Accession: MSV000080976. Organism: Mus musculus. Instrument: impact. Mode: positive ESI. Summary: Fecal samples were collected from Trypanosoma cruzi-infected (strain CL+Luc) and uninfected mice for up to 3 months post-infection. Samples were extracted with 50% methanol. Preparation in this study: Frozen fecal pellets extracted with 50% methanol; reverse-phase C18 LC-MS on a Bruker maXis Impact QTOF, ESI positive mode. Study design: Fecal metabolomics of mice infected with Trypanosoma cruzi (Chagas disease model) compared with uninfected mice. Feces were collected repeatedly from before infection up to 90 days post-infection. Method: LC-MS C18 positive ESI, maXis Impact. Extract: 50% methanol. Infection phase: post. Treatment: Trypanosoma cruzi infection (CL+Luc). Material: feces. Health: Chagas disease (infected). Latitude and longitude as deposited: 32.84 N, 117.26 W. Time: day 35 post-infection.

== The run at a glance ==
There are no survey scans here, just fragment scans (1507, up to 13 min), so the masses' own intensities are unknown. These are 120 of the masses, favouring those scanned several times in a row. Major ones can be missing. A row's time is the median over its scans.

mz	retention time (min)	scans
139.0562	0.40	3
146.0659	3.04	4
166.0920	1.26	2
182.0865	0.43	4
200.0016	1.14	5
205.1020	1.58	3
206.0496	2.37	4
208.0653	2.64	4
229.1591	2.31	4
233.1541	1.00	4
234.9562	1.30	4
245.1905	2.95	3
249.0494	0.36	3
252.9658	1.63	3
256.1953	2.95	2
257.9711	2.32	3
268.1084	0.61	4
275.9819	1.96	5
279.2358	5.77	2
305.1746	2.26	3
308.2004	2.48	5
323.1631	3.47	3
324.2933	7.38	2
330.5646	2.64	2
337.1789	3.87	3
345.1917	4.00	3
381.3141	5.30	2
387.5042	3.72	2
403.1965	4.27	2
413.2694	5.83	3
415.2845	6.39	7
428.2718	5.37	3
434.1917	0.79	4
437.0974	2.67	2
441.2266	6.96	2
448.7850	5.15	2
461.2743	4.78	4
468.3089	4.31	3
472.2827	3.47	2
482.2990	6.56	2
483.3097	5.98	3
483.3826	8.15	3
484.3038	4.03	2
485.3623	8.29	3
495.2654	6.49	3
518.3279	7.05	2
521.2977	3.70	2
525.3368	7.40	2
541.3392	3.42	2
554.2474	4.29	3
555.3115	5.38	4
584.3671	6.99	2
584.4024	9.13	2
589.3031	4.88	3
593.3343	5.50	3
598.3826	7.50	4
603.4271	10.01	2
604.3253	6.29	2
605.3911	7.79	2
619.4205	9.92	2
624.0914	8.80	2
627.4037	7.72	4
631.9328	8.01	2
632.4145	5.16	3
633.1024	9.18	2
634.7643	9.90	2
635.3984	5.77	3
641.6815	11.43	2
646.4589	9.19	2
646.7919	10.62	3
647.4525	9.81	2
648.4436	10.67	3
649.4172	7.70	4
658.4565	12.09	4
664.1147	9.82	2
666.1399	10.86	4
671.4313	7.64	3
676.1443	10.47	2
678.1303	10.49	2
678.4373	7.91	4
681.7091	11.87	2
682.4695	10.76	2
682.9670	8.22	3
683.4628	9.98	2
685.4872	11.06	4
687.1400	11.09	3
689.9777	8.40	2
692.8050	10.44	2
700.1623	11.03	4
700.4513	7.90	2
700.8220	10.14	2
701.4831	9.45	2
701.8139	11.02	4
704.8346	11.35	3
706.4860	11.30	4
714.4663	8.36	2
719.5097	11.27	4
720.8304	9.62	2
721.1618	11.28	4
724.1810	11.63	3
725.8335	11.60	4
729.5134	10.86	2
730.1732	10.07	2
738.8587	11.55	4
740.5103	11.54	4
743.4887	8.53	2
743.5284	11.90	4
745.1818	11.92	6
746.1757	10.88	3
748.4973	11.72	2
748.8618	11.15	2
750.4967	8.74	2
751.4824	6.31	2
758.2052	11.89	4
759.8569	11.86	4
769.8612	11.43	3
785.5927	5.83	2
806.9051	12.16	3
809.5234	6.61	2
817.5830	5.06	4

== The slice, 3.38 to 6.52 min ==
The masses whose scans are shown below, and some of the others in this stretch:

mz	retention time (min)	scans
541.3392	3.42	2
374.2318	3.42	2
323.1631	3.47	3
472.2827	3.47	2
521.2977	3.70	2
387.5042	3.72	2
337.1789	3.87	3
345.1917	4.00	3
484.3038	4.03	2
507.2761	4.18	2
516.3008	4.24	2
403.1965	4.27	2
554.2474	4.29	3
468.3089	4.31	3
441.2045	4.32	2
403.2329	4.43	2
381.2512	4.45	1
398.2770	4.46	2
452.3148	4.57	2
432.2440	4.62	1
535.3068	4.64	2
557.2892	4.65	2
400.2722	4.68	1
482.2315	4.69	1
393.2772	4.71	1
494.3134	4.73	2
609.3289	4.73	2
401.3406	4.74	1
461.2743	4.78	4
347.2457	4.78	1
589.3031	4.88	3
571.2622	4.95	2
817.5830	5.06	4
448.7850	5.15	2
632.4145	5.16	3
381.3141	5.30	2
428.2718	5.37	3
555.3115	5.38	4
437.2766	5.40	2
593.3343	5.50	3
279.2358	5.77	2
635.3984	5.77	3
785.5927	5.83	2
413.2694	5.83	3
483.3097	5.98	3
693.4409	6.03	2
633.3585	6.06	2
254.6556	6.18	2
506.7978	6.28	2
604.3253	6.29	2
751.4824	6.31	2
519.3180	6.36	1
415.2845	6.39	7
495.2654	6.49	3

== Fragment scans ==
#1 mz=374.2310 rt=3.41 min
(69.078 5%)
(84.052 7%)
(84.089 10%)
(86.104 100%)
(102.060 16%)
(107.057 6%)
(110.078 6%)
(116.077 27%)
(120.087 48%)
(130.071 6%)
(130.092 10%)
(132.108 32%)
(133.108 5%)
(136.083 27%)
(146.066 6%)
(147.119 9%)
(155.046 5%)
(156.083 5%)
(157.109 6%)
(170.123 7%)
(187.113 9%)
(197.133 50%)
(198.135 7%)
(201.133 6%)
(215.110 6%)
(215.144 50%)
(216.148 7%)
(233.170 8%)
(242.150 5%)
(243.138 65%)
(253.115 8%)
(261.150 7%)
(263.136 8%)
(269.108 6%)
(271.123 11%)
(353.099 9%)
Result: Tentative composition C17H32N3O6+.

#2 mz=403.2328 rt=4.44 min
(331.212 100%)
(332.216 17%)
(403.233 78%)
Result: Likely formula C18H36O8 ([M+Na]+, ion C18H36NaO8+).

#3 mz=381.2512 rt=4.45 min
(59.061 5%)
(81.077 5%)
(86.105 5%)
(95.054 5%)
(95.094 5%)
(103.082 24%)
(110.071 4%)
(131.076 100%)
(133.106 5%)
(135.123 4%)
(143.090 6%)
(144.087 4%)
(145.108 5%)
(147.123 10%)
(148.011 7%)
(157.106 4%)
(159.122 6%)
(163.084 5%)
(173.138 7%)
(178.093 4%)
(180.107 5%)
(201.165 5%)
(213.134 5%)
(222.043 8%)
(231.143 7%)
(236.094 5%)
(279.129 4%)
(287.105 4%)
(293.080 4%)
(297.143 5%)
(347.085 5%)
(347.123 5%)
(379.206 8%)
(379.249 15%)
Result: Appears at about the same time as scan 2, and the two masses fit one molecule, C18H36O8, as [M+Na]+ there and [M+H]+ here. That would make the ion C18H37O8+.

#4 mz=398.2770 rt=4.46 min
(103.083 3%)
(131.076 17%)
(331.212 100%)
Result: Comes out with scan 2, and the two masses fit one molecule, C18H36O8, as [M+Na]+ there and [M+NH4]+ here. So this ion is probably C18H40NO8+.
Peak formulas, by exact mass:
- 331.212: C17H31O6+

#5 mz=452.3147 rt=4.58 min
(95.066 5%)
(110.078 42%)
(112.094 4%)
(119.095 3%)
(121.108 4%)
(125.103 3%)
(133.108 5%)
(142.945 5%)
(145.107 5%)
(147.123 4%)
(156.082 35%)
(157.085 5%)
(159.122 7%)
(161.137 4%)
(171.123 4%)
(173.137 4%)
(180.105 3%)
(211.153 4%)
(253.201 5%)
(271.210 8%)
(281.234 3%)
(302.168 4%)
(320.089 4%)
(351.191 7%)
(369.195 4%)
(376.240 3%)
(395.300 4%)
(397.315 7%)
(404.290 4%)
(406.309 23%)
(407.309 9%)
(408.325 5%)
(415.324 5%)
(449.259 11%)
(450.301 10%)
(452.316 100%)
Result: Composition C24H42N3O5+; not identified further. This scan alone may not settle the call.

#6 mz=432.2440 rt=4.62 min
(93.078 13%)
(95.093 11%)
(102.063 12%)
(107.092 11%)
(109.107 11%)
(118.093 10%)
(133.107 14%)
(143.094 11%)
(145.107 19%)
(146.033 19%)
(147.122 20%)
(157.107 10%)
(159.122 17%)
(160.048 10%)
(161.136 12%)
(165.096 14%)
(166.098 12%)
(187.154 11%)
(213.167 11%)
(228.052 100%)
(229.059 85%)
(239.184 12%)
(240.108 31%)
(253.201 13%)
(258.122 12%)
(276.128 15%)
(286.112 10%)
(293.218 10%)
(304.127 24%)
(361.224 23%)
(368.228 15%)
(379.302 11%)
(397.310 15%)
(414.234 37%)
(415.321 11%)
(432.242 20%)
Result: Mass differences fit H2O to 414.234, CH2O2 + H2O to 368.228.

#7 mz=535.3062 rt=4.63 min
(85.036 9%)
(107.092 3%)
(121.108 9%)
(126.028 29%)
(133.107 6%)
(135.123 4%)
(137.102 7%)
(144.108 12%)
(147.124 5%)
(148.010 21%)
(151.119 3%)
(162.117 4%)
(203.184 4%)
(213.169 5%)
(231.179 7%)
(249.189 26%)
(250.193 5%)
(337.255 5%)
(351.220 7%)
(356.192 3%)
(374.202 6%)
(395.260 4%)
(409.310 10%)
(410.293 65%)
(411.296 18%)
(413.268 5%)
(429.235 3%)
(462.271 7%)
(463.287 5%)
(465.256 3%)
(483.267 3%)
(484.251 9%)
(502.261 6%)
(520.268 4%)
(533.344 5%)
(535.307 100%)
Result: Tentative composition C25H47N2O8S+.
Peak formulas, by exact mass:
- 535.307: C25H47N2O8S+ precursor
- 465.256: C22H41O8S+ loss of C3H6N2
- 429.235: C22H37O6S+
- 374.202: C18H32NO5S+
- 356.192: C18H30NO4S+
- 249.189: C13H29O2S+
- 231.179: C13H27OS+
- 213.169: C13H25S+
- 203.184: C12H27S+
Candidates for C25H46N2O8S [M+H]+, with the chance of each:
- C[N+](C)(C)CC(CC(=O)[O-])OC(=O)CCCCCCCC=CCCCCCC(=O)NCCS(=O)(=O)O (in silico) 0.22
- none of these 0.78

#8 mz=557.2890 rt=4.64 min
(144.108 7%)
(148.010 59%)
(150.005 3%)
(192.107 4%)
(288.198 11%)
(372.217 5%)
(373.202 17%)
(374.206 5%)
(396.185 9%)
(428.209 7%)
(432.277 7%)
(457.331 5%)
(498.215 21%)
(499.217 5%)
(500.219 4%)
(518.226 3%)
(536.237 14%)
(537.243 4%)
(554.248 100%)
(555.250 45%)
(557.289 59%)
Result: Tentative composition C25H46N2NaO8S+. Another ion of the same compound would help confirm this.

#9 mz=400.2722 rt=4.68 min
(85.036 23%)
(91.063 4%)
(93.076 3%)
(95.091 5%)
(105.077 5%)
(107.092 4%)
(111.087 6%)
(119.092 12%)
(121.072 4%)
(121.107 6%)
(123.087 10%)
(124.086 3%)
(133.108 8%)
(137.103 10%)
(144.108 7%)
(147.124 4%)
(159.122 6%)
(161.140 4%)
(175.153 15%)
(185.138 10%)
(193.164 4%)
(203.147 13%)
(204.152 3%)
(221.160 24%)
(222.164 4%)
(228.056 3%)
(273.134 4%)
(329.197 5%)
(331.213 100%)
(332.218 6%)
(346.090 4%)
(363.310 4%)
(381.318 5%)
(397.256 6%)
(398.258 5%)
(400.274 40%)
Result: Composition C21H38NO6+; not identified further.

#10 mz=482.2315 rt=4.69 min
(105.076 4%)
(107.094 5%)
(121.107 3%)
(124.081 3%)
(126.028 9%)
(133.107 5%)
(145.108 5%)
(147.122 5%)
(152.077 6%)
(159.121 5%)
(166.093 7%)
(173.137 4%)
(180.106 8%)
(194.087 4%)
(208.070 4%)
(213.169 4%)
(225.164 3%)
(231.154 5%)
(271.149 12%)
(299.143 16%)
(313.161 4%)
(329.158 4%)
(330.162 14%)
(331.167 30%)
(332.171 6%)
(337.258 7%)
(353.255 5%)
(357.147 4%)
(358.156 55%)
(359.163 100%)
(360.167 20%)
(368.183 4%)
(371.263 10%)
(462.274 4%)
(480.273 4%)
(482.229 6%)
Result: Likely formula C26H31N3O6 ([M+H]+, ion C26H32N3O6+). Likely class: Tetrapyrroles and derivatives.
Peak formulas, by exact mass:
- 482.229: C26H32N3O6+ precursor
- 357.147: C19H21N2O5+
- 331.167: C18H23N2O4+
- 330.162: C21H20N3O+
- 313.161: C23H21O+
- 271.149: C21H19+

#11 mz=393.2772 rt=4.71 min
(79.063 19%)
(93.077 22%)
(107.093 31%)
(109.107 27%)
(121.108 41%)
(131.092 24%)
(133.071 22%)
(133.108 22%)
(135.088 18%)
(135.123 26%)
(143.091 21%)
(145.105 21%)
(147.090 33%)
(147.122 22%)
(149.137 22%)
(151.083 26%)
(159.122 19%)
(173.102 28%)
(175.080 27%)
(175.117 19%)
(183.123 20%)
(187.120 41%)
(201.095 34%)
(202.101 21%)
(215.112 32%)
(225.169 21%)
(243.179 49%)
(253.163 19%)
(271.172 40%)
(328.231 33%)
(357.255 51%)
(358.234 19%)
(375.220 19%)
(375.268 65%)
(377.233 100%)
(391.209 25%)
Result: Mass differences fit H2O to 375.268, 2 H2O to 357.255.

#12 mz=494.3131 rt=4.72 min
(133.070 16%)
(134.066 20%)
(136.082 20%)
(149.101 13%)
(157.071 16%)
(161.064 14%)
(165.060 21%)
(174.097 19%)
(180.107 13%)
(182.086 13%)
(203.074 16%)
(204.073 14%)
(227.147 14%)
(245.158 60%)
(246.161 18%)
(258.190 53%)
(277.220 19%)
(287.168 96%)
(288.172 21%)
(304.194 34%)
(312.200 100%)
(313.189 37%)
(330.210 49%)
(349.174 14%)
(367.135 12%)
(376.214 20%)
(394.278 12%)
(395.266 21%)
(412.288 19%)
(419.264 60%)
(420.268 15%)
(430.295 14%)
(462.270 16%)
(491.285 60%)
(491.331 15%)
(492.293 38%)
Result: Tentative composition C27H44NO7+. The call may need more than this one scan.

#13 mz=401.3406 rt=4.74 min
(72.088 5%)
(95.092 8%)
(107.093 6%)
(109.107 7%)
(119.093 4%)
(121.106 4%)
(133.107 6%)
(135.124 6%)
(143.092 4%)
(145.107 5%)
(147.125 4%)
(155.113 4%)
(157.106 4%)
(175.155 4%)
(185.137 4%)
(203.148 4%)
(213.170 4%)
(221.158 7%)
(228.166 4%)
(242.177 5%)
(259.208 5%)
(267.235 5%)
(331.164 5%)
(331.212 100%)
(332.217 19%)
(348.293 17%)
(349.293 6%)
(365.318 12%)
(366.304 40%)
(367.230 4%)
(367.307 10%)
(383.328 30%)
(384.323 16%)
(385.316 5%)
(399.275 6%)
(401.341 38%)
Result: Likely formula C22H44N2O4 ([M+H]+, ion C22H45N2O4+).

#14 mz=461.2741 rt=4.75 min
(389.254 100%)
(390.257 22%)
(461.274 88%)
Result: Likely formula C21H42O9 ([M+Na]+, ion C21H42NaO9+). This scan alone may not settle the call.
Candidates for C21H42O9 [M+Na]+, with the chance of each:
- CCCCCCOCCOCCOCCOCCOCCOCCOCCC(=O)O 0.35
- CC(O)COC(C)COC(C)COC(C)COC(C)COC(C)COCCC(=O)O 0.15
- none of these 0.50

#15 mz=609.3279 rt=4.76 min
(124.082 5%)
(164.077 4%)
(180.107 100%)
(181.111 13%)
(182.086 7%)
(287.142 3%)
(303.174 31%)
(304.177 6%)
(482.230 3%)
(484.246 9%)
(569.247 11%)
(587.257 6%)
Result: Likely formula C33H44N4O7 ([M+H]+, ion C33H45N4O7+).

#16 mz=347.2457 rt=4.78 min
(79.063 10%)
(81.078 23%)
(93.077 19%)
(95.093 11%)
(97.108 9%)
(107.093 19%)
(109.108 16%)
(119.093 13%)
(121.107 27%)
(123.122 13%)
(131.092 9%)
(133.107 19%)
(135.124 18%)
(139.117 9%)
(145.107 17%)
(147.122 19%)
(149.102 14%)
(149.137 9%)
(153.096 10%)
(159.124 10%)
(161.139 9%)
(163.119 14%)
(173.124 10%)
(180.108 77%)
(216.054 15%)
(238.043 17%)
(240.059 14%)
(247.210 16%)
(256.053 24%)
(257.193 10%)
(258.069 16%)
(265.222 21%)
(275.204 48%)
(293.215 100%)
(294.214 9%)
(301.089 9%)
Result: Likely formula C18H34O6 ([M+H]+, ion C18H35O6+). Some main peaks are unassigned, so the spectrum may be mixed.

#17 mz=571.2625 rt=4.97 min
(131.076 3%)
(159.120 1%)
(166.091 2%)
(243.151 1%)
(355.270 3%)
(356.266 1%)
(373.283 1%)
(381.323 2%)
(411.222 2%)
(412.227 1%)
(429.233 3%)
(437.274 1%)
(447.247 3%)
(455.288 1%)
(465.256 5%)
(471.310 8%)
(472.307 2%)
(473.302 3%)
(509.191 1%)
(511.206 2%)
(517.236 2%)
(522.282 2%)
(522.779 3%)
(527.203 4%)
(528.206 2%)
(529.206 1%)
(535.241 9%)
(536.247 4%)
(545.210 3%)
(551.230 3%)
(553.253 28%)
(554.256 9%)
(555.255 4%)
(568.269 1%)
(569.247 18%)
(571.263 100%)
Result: Mass differences fit H2O to 553.253, 2 H2O to 535.241.

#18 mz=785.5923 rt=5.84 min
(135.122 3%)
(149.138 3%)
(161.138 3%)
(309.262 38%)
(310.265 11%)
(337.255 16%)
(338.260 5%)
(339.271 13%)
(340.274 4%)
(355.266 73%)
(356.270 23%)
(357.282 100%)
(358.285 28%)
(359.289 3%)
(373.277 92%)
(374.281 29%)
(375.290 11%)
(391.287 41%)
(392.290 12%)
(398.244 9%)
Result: Tentative composition C48H81O8+.
Peak formulas, by exact mass:
- 391.287: C24H39O4+
- 375.290: C24H39O3+
- 373.277: C24H37O3+
- 357.282: C24H37O2+
- 355.266: C24H35O2+
- 339.271: C24H35O+
- 337.255: C24H33O+
- 309.262: C23H33+

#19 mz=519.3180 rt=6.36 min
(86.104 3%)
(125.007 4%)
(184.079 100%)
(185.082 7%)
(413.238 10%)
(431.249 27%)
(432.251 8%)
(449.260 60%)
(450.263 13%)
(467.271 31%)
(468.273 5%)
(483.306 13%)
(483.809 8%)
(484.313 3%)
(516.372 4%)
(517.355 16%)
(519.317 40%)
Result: Tentative composition C25H48N2O7P+. Another ion of the same compound would help confirm this.
Peak formulas, by exact mass:
- 519.317: C25H48N2O7P+ precursor
- 467.271: C24H40N2O5P+
- 449.260: C24H38N2O4P+
- 431.249: C24H36N2O3P+

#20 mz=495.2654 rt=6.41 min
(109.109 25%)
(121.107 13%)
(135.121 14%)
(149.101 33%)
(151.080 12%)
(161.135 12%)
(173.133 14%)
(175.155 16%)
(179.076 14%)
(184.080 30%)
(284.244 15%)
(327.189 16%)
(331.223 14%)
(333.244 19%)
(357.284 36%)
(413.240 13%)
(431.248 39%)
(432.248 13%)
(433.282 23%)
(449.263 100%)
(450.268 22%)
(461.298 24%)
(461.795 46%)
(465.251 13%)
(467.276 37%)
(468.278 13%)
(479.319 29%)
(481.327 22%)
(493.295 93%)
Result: Mass differences fit CH2O2 to 449.263, CH2O2 + H2O to 431.248.

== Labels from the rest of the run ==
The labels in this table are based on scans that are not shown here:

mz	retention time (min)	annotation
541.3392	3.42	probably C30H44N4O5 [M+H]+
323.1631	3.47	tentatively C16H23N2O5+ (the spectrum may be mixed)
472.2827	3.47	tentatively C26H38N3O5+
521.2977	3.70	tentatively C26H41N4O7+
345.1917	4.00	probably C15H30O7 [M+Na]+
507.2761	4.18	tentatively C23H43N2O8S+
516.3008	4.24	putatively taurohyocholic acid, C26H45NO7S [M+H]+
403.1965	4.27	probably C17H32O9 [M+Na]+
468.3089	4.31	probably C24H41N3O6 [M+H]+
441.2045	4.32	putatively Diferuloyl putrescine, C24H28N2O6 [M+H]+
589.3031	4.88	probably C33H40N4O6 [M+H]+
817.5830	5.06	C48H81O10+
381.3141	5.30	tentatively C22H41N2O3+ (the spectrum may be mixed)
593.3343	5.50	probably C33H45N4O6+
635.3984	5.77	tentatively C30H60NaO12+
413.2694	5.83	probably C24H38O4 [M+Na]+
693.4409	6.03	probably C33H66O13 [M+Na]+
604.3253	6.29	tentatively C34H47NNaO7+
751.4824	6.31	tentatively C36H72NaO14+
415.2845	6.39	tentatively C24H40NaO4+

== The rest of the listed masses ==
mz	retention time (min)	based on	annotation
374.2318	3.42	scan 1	tentatively C17H32N3O6+
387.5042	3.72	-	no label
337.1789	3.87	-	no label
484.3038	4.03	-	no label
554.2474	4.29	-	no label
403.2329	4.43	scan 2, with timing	probably [M+Na]+ of the molecule that gives 398.2770 (C18H36O8)
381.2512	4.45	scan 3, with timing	probably [M+H]+ of the molecule that gives 398.2770 (C18H36O8)
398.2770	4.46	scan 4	probably C18H36O8 [M+NH4]+
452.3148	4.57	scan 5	probably C24H42N3O5+
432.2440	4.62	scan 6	no label
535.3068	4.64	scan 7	tentatively C25H47N2O8S+
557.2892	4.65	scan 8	tentatively C25H46N2NaO8S+
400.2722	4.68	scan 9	probably C21H38NO6+
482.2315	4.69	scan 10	probably C26H31N3O6 [M+H]+
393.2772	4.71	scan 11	no label
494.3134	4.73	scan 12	tentatively C27H44NO7+
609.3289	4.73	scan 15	probably C33H44N4O7 [M+H]+
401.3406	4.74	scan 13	probably C22H44N2O4 [M+H]+
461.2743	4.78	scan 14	probably C21H42O9 [M+Na]+
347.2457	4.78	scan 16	probably C18H34O6 [M+H]+ (the spectrum may be mixed)
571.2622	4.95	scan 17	no label
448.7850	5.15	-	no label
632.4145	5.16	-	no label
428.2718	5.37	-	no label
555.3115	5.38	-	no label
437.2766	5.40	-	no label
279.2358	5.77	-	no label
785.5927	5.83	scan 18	tentatively C48H81O8+
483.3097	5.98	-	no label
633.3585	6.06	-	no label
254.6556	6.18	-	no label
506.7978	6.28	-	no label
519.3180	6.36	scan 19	tentatively C25H48N2O7P+
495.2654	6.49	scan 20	no label

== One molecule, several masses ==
- At 4.46 min, 3 masses probably come from one molecule, C18H36O8: 398.2770 [M+NH4]+, 381.2512 [M+H]+ and 403.2329 [M+Na]+.